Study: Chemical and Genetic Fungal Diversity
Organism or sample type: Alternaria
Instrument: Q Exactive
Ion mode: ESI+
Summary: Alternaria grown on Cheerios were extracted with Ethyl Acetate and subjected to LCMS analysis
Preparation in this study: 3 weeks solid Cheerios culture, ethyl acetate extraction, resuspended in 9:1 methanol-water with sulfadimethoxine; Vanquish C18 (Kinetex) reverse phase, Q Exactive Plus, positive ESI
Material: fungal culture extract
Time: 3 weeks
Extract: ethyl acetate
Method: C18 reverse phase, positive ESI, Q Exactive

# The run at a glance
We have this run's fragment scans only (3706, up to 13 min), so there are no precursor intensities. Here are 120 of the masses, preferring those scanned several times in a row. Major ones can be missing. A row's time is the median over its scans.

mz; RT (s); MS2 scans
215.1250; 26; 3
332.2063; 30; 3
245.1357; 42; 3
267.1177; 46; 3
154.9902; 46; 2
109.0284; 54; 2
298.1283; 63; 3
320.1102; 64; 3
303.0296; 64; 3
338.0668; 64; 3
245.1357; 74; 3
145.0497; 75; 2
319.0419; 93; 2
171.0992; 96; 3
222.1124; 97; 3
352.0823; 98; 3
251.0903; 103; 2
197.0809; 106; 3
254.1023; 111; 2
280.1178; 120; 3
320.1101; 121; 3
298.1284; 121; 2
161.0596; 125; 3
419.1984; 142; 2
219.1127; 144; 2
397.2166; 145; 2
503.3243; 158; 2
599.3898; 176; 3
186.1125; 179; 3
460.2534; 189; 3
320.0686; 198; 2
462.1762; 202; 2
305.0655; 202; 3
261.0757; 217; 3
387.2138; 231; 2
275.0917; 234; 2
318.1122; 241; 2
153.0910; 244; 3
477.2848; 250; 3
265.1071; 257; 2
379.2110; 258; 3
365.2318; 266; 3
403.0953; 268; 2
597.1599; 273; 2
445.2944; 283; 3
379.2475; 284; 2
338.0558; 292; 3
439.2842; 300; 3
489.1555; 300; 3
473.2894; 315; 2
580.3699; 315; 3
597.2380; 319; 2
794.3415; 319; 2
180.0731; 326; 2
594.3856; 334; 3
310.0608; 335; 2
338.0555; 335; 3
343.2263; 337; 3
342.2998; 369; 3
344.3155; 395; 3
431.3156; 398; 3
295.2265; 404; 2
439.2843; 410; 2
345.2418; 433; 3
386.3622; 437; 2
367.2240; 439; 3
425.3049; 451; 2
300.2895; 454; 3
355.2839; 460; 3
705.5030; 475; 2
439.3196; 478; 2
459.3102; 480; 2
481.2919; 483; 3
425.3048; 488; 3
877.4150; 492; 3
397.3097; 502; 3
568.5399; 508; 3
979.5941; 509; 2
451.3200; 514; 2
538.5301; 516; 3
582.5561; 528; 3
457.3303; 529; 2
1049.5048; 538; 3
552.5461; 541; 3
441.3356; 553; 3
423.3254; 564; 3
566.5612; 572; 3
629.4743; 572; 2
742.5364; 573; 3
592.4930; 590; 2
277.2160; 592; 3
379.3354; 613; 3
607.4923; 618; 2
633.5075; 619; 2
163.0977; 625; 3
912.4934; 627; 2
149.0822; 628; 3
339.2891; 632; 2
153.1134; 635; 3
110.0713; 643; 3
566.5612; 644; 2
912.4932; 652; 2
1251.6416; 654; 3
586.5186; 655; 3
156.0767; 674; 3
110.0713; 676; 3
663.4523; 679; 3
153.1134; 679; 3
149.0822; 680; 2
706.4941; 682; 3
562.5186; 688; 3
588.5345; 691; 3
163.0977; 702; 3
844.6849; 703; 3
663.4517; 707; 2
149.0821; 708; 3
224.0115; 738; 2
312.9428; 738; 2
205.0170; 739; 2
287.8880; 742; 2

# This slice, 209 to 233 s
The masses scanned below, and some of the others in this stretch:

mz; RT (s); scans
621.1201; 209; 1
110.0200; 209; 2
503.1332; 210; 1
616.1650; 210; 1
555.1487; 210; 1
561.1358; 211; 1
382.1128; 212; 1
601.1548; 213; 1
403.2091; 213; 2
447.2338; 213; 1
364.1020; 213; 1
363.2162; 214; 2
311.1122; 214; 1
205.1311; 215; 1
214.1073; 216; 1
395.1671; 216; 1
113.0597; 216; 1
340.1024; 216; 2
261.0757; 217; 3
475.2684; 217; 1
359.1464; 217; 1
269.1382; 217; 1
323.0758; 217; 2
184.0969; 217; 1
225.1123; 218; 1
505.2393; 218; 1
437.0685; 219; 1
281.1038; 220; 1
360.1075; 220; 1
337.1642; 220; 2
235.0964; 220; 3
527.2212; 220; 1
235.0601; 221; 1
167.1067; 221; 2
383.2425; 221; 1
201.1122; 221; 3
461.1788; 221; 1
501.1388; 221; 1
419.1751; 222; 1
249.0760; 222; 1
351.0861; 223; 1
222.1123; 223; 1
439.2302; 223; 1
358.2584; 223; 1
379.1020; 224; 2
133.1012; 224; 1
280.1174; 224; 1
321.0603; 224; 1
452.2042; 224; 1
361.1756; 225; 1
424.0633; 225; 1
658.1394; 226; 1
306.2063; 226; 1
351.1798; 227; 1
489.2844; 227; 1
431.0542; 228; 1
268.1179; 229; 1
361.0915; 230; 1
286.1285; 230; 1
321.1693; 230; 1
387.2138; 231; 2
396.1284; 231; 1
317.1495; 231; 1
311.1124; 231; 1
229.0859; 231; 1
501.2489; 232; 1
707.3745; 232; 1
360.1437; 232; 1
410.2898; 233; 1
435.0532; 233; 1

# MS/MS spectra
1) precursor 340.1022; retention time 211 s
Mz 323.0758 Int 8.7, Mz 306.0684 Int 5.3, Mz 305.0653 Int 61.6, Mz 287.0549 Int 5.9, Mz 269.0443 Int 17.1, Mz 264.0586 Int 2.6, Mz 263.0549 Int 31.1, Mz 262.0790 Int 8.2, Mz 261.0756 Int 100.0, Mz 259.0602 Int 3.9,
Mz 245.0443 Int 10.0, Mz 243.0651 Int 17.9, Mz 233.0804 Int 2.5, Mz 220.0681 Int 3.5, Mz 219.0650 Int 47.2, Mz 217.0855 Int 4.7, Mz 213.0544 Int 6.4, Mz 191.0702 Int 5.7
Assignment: Assigned product ions: 305.0653 C15H13O7+, 269.0443 C15H9O5+, 263.0549 C13H11O6+, 261.0756 C14H13O5+, 243.0651 C14H11O4+, 219.0650 C12H11O4+. Composition C15H18NO8+; not identified further. Estimated probability 1.00.

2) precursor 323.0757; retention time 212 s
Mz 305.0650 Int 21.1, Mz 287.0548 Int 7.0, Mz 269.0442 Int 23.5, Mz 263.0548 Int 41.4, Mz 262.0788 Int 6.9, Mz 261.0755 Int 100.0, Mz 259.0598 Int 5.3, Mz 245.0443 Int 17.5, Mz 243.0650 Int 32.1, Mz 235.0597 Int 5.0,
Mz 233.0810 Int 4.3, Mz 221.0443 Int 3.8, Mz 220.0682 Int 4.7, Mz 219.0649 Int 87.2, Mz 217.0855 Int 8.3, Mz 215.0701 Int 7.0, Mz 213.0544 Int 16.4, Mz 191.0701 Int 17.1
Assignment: Peaks explained: 263.0548 C13H11O6+, 261.0755 C14H13O5+, 243.0650 C14H11O4+, 219.0649 C12H11O4+. Composition C15H15O8+; not identified further. Estimated probability 1.00.

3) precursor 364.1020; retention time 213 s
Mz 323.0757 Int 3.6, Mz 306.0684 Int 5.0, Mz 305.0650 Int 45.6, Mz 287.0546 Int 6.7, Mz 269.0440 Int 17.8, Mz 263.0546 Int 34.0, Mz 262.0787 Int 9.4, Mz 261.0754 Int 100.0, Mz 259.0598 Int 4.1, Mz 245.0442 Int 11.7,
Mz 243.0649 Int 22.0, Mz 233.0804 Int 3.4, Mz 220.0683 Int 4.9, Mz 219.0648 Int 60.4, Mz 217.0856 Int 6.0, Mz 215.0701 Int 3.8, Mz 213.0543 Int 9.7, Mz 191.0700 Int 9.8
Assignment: Assigned ions: 305.0650 C15H13O7+, 261.0754 C14H13O5+, 219.0648 C12H11O4+. Ion formula probably C17H18NO8+. Estimated probability 0.77.

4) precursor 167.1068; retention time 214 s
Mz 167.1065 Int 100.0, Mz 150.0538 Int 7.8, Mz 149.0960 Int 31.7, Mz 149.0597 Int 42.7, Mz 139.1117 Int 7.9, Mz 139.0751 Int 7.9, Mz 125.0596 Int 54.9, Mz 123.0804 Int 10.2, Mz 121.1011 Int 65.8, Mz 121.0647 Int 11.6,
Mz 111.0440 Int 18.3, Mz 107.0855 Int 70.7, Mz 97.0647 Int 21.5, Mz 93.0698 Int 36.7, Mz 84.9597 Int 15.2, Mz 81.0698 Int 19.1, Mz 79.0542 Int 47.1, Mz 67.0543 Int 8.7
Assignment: Ion C10H15O2+, likely [M+H]+ of C10H14O2; structure open. Estimated probability 0.77.

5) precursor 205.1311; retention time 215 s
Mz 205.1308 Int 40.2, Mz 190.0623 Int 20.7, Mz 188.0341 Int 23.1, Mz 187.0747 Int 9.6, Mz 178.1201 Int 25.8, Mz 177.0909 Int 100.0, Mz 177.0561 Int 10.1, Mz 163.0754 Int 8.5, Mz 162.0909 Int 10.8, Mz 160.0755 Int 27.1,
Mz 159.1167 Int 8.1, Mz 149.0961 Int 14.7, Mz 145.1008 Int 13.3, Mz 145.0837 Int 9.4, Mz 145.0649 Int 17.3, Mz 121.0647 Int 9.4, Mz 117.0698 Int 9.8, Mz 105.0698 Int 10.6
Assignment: Ion formula probably C10H18N2NaO+. A better scan would help confirm this.

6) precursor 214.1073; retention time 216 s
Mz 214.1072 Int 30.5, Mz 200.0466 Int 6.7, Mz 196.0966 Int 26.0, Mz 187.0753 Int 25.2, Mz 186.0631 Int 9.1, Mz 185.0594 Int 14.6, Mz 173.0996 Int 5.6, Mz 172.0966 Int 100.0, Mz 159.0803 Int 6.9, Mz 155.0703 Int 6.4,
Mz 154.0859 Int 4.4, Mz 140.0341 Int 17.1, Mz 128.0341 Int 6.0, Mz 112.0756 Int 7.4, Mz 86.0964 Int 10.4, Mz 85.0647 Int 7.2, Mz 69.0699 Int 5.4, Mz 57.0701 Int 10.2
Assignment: Assigned product ions: 196.0966 C10H14NO3+, 172.0966 C8H14NO3+, 140.0341 C6H6NO3+, 86.0964 C5H12N+. Ion C10H16NO4+, likely [M+H]+ of C10H15NO4; structure open. Estimated probability 0.93.

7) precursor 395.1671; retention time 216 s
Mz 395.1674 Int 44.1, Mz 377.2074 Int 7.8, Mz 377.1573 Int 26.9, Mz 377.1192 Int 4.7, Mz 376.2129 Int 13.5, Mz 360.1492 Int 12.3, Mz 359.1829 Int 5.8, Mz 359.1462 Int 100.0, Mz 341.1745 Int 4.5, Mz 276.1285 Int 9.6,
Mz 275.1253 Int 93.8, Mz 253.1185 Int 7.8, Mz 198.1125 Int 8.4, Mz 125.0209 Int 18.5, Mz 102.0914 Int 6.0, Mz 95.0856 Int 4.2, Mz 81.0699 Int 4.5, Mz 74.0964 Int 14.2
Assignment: Fragments: 377.1573 C18H26NaO7+, 275.1253 C14H20NaO4+. Ion C18H28NaO8+, likely [M+Na]+ of C18H28O8; structure open. Estimated probability 0.79.

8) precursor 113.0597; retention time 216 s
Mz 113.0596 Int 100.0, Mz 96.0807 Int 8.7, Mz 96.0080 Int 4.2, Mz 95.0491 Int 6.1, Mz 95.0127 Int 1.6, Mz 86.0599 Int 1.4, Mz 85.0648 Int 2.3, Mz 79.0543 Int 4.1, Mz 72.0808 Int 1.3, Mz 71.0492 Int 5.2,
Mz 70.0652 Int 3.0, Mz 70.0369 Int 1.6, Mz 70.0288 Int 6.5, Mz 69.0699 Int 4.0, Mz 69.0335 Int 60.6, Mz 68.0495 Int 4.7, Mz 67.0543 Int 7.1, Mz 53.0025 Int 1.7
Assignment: Fragments: 95.0491 C6H7O+, 71.0492 C4H7O+, 69.0699 C5H9+, 69.0335 C4H5O+, 67.0543 C5H7+. Composition C6H9O2+; not identified further. Estimated probability 1.00.
Possible structures for C6H10O3 [M+H-H2O]+ (probability):
(Hydroxyethyl)methacrylate, C=C(C)C(=O)OCCO: 0.39
something else: 0.61

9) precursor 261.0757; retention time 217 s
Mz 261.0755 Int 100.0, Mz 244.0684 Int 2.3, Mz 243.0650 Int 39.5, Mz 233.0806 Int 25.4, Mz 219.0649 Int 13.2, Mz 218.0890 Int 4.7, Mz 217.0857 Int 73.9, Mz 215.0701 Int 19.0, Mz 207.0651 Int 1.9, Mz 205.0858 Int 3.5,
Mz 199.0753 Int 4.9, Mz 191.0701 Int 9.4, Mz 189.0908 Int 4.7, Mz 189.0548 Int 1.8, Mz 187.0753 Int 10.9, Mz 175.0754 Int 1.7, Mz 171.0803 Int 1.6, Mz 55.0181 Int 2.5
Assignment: Fragment formulas: 243.0650 C14H11O4+, 233.0806 C13H13O4+, 217.0857 C13H13O3+, 215.0701 C13H11O3+. Composition C14H13O5+; not identified further. Estimated probability 1.00.

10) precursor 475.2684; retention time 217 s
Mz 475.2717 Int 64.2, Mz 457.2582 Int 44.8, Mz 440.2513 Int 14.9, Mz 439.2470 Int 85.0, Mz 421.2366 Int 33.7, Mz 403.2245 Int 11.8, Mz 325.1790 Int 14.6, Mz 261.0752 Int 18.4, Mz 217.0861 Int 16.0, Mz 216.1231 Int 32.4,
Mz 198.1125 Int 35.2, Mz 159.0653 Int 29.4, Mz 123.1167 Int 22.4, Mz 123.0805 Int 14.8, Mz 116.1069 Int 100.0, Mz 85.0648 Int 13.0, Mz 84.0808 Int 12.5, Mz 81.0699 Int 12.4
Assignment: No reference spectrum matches. No formula scored well. Precursor loses H2O to 457.2582, 2 H2O to 439.2470, 3 H2O to 421.2366. Fragments with one fitting formula: 159.0653 C7H11O4+, 123.1167 C9H15+, 123.0805 C8H11O+, 116.1069 C6H14NO+, 85.0648 C5H9O+.

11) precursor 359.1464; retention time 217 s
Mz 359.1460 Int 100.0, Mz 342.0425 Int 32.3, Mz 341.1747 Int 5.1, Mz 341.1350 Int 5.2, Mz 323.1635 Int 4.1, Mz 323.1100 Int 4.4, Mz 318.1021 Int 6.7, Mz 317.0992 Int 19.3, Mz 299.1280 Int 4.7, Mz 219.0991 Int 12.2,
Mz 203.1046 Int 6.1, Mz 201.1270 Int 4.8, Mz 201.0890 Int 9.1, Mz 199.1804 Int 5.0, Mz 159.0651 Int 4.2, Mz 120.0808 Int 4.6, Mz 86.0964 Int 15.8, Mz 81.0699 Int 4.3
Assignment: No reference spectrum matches. No formula scored well. Precursor loses H2O to 341.1350, C3H6 to 317.0992. Fragments with one fitting formula: 159.0651 C7H11O4+, 120.0808 C8H10N+, 86.0964 C5H12N+, 81.0699 C6H9+.

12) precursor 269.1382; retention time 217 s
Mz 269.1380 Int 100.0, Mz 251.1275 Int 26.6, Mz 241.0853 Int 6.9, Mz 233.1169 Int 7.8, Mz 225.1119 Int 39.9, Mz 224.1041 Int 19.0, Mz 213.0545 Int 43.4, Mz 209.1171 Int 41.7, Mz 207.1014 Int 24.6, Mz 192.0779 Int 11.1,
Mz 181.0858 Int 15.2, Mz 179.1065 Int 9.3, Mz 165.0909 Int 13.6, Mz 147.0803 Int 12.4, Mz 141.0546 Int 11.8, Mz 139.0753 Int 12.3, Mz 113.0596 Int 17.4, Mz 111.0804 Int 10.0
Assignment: Fragment formulas: 251.1275 C14H19O4+, 225.1119 C12H17O4+, 209.1171 C12H17O3+. Composition C14H21O5+; not identified further. Estimated probability 1.00.

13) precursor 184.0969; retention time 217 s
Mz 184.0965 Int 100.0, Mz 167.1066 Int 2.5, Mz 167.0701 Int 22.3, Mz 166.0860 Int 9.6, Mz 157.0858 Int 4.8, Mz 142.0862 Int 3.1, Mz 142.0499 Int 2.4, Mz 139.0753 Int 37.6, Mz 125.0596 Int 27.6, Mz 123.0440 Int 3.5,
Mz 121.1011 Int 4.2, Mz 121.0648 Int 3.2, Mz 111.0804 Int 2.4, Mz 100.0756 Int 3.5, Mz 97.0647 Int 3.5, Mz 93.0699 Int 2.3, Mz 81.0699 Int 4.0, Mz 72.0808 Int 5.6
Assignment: Assigned product ions: 167.0701 C9H11O3+, 139.0753 C8H11O2+, 125.0596 C7H9O2+. Composition C9H14NO3+; not identified further. Estimated probability 1.00.

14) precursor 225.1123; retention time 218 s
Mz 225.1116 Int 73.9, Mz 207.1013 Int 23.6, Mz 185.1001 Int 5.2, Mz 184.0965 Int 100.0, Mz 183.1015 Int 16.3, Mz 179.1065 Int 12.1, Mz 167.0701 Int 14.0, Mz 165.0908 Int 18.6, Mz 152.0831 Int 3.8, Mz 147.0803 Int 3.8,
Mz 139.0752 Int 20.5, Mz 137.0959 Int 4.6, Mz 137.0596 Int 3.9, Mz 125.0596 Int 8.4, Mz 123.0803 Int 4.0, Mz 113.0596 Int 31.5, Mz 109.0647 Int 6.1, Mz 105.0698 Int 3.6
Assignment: Peaks explained: 207.1013 C12H15O3+, 183.1015 C10H15O3+, 167.0701 C9H11O3+, 165.0908 C10H13O2+, 139.0752 C8H11O2+, 113.0596 C6H9O2+. Ion C12H17O4+, likely [M+H]+ of C12H16O4; structure open. Estimated probability 0.87.

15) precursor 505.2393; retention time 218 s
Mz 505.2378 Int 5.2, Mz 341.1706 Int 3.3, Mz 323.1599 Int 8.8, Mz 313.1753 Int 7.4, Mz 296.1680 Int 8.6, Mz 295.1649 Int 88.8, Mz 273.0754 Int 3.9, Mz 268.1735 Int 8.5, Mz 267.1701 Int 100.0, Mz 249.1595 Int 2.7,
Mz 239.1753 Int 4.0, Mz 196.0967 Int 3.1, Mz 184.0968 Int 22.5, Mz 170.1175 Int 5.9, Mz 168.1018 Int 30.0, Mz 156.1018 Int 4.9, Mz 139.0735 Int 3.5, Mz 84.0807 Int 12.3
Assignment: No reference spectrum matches. No formula scored well. Fragments with one fitting formula: 170.1175 C9H16NO2+, 84.0807 C5H10N+.

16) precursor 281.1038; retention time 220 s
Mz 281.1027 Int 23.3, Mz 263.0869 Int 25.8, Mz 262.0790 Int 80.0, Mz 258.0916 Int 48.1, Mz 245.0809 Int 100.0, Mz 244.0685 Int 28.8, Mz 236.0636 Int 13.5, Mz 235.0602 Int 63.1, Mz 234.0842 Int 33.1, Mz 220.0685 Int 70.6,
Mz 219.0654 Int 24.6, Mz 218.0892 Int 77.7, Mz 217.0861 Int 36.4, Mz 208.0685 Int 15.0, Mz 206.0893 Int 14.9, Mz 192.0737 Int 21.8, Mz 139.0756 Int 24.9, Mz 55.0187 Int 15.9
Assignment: Peaks explained: 245.0809 C14H13O4+, 235.0602 C12H11O5+. Ion formula probably C14H17O6+. Much of the strong signal is not assigned to this ion.

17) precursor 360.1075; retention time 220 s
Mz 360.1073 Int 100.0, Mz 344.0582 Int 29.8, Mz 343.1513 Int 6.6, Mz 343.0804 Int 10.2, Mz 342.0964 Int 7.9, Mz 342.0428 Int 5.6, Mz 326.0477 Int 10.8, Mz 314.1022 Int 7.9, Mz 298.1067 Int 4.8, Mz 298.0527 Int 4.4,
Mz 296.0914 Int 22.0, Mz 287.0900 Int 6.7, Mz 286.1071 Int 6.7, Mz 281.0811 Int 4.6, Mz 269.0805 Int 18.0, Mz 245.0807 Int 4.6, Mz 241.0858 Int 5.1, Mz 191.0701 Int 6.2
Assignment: Peaks explained: 343.0804 C18H15O7+, 342.0964 C18H16NO6+, 296.0914 C17H14NO4+, 269.0805 C16H13O4+. Ion C18H18NO7+, likely [M+H]+ of C18H17NO7; structure open. Estimated probability 0.91.

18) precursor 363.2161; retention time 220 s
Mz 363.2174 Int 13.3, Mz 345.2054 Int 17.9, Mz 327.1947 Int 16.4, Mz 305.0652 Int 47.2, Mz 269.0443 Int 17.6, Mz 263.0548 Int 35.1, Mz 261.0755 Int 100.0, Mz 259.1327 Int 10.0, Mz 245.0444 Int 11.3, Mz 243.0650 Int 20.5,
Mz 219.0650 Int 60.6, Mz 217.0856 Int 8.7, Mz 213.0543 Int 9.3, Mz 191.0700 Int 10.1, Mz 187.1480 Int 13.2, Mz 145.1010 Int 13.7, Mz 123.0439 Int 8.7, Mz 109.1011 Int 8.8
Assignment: Assigned ions: 345.2054 C21H29O4+, 327.1947 C21H27O3+, 219.0650 C12H11O4+. Ion C21H31O5+, likely [M+H]+ of C21H30O5; structure open. Much of the strong signal is not assigned to this ion.

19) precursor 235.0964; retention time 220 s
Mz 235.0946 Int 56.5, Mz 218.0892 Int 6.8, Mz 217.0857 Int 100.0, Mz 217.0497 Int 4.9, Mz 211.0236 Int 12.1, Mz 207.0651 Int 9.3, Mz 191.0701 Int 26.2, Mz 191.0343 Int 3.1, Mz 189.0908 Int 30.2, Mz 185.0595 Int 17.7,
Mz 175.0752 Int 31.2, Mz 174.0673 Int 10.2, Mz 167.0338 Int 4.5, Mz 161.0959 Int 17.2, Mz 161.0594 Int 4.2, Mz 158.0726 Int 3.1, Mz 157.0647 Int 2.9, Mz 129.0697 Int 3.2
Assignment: Assigned ions: 217.0857 C13H13O3+, 175.0752 C11H11O2+. Ion C13H15O4+, likely [M+H]+ of C13H14O4; structure open. Estimated probability 0.82.

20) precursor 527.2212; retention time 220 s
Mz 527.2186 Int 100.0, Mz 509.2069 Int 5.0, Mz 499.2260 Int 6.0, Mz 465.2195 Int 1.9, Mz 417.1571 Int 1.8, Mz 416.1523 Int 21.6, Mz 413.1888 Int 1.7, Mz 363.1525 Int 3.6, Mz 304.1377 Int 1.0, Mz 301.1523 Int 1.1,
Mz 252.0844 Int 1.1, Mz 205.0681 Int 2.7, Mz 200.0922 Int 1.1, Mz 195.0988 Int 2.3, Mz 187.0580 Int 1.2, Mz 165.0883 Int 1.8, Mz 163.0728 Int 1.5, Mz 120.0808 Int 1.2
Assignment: Fragments: 499.2260 C21H36N2NaO10+, 416.1523 C16H27NNaO10+, 363.1525 C16H24N2NaO6+, 205.0681 C6H14NaO6+. Ion formula probably C22H36N2NaO11+. Estimated probability 0.51.

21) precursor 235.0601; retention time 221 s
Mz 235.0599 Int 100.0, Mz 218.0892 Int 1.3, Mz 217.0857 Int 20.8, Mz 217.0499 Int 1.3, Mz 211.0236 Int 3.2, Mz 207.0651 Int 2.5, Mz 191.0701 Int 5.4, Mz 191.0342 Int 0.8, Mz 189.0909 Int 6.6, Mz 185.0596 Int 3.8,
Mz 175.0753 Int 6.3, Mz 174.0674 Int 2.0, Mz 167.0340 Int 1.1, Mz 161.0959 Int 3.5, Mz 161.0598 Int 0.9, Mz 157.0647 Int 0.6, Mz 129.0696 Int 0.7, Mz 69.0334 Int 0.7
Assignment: Composition C12H11O5+; not identified further. Possibly formed in the source.

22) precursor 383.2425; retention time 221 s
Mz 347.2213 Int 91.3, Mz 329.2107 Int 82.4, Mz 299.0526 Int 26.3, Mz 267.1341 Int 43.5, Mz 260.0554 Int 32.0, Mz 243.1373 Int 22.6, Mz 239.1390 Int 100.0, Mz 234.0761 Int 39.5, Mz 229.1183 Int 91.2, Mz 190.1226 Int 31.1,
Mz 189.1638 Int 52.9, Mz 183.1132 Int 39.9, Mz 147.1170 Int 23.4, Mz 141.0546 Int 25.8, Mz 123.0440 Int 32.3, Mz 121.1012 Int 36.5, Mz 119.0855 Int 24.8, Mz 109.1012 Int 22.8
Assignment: Fragment formulas: 347.2213 C21H31O4+, 329.2107 C21H29O3+. Ion C21H35O6+, likely [M+H]+ of C21H34O6; structure open. Estimated probability 0.98. Class: Prenol lipids.

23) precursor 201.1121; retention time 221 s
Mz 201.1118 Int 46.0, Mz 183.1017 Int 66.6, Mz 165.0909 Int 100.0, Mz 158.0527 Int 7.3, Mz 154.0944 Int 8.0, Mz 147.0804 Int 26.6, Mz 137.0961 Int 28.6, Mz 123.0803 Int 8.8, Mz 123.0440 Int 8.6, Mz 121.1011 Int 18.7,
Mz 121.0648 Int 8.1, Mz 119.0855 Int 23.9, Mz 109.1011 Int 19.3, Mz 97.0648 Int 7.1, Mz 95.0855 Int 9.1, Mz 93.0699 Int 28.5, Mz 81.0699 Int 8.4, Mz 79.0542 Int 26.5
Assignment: Fragment formulas: 183.1017 C10H15O3+, 165.0909 C10H13O2+, 137.0961 C9H13O+, 93.0699 C7H9+. Composition C10H17O4+; not identified further. Estimated probability 1.00.

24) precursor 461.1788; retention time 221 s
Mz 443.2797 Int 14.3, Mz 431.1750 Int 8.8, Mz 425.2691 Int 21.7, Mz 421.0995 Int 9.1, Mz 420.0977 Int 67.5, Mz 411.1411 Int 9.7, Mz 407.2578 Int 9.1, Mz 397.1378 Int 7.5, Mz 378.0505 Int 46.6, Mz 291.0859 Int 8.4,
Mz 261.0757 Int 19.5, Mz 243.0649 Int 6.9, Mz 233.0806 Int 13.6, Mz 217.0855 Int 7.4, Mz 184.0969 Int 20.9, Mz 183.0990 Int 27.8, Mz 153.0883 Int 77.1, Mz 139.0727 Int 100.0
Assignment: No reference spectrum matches. No formula scored well.

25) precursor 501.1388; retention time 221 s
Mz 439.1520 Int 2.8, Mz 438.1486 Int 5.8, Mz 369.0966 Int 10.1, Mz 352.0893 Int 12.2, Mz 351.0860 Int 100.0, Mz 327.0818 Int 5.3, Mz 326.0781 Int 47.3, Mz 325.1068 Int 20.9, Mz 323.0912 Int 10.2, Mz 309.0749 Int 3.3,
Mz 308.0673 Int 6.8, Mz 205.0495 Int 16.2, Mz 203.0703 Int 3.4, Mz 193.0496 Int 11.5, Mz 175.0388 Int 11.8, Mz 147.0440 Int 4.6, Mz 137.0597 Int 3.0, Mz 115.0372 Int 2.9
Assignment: Fragment formulas: 351.0860 C20H15O6+, 325.1068 C19H17O5+, 205.0495 C11H9O4+. Ion C25H25O11+, likely [M+H]+ of C25H24O11; structure open. Estimated probability 0.75.

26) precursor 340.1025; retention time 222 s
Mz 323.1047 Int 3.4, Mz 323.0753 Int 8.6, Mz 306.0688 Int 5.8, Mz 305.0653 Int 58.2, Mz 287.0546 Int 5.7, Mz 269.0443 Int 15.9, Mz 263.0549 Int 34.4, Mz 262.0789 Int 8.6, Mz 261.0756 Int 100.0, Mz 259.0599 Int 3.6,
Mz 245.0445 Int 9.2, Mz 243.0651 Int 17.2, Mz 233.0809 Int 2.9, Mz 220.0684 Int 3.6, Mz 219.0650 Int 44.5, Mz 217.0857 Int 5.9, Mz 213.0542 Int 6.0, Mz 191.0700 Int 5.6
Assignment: Assigned ions: 305.0653 C15H13O7+, 269.0443 C15H9O5+, 263.0549 C13H11O6+, 261.0756 C14H13O5+, 243.0651 C14H11O4+, 219.0650 C12H11O4+. Composition C15H18NO8+; not identified further. Estimated probability 1.00.

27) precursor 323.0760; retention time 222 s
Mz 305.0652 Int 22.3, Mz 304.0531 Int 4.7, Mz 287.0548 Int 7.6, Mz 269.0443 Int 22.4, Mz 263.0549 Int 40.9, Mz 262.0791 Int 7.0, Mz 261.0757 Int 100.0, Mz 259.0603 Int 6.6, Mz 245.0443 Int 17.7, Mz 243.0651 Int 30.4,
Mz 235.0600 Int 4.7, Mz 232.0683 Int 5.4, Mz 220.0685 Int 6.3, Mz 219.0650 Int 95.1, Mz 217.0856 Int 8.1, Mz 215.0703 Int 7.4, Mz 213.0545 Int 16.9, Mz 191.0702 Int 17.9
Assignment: Assigned ions: 263.0549 C13H11O6+, 261.0757 C14H13O5+, 243.0651 C14H11O4+, 219.0650 C12H11O4+. Ion C15H15O8+, likely [M+H]+ of C15H14O8; structure open. Estimated probability 0.99.
Possible structures for C15H14O8 [M+H]+ (probability):
COc1cc(O)c(C(=O)O)c(C2=CC(=O)OC2(C)CC(=O)O)c1: 0.32
COc1cc(O)c2c(c1)C1(CC(=O)O)OC(=O)CC1(C)OC2=O: 0.08
COc1cc(O)c2c(c1)C(=CC(=O)O)C(C)(CC(=O)O)OC2=O: 0.06
something else: 0.54

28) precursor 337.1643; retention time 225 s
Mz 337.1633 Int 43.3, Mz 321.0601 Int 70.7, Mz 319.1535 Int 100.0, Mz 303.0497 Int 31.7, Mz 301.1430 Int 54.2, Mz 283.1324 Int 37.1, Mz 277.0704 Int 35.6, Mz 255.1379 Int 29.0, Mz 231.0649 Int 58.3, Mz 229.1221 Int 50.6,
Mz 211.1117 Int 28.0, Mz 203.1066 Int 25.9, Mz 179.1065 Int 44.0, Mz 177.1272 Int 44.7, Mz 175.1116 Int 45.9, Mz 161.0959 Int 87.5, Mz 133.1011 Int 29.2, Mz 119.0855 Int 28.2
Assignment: Assigned ions: 319.1535 C18H23O5+, 301.1430 C18H21O4+, 161.0959 C11H13O+. Ion C18H25O6+, likely [M+H]+ of C18H24O6; structure open. Estimated probability 0.93.

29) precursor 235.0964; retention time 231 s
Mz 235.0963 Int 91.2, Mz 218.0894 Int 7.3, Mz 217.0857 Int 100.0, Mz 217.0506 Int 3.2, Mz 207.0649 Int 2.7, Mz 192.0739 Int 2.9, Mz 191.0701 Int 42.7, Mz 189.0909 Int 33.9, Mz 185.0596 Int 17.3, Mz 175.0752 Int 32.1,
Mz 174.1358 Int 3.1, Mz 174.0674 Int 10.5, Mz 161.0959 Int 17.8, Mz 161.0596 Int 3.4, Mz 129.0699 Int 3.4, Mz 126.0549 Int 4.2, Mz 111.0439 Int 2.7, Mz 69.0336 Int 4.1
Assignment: Peaks explained: 217.0857 C13H13O3+, 191.0701 C11H11O3+, 189.0909 C12H13O2+, 185.0596 C12H9O2+, 175.0752 C11H11O2+, 161.0959 C11H13O+. Ion C13H15O4+, likely [M+H]+ of C13H14O4; structure open. Estimated probability 0.83.

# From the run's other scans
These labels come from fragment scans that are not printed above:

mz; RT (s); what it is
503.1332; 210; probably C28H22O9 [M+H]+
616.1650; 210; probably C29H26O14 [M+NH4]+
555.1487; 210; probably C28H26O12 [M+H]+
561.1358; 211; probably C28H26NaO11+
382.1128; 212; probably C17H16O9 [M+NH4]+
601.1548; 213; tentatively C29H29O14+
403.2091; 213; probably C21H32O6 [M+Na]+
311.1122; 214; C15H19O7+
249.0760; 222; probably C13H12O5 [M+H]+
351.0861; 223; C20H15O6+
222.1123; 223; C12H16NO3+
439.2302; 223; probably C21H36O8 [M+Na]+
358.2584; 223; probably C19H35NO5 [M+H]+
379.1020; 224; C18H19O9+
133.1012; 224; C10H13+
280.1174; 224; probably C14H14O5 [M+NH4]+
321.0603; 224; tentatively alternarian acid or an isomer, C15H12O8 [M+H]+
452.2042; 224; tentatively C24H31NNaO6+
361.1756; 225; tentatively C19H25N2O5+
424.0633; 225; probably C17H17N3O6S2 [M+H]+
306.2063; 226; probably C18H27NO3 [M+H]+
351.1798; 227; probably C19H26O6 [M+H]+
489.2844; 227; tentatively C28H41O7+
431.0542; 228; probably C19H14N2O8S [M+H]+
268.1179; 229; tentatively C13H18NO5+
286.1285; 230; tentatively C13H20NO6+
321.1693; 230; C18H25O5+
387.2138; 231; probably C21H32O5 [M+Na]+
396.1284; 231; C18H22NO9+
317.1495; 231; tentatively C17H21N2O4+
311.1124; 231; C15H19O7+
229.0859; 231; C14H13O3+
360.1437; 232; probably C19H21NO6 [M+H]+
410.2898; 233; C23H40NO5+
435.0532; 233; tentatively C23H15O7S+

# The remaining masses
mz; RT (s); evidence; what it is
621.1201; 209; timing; probably [M+Na]+ of the molecule that gives 616.1650 (C29H26O14)
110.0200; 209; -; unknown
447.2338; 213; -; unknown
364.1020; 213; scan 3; tentatively C17H18NO8+
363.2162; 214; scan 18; probably C21H30O5 [M+H]+ (the spectrum may be mixed)
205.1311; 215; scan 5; tentatively C10H18N2NaO+
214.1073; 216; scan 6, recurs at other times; probably C10H15NO4 [M+H]+ (perhaps background, or a peak's tail)
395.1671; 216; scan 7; probably C18H28O8 [M+Na]+
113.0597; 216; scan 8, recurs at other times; C6H9O2+ (perhaps background, or a peak's tail)
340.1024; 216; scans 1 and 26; C15H18NO8+
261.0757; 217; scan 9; C14H13O5+
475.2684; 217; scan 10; unknown
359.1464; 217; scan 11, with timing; probably [M+Na]+ of the molecule that gives 337.1642 (C18H24O6)
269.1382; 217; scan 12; C14H21O5+
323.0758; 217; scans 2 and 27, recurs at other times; probably C15H14O8 [M+H]+ (perhaps background, or a peak's tail)
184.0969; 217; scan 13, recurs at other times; C9H14NO3+ (perhaps background, or a peak's tail)
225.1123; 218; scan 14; probably C12H16O4 [M+H]+
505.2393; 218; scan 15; unknown
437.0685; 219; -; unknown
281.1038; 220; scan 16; tentatively C14H17O6+ (the spectrum may be mixed)
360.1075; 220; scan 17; probably C18H17NO7 [M+H]+
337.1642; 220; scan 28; probably C18H24O6 [M+H]+
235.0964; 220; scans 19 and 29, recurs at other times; probably C13H14O4 [M+H]+ (perhaps background, or a peak's tail)
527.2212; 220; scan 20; tentatively C22H36N2NaO11+
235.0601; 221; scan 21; probably C12H11O5+
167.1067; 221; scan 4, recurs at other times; probably C10H14O2 [M+H]+ (perhaps background, or a peak's tail)
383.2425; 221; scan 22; probably C21H34O6 [M+H]+
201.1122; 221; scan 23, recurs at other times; C10H17O4+ (perhaps background, or a peak's tail)
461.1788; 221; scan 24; unknown
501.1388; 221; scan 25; probably C25H24O11 [M+H]+
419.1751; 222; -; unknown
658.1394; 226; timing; probably [2M+NH4]+ of the molecule that gives 321.0603 (tentatively alternarian acid or an isomer)
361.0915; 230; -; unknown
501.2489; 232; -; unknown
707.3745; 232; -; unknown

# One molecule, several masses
- At 210 s, 2 masses probably come from one molecule, C29H26O14: 616.1650 [M+NH4]+ and 621.1201 [M+Na]+.
- At 220 s, 2 masses probably come from one molecule, C18H24O6: 337.1642 [M+H]+ and 359.1464 [M+Na]+.
- At 224 s, 2 masses probably come from one molecule, tentatively alternarian acid or an isomer (C15H12O8): 321.0603 [M+H]+ and 658.1394 [2M+NH4]+.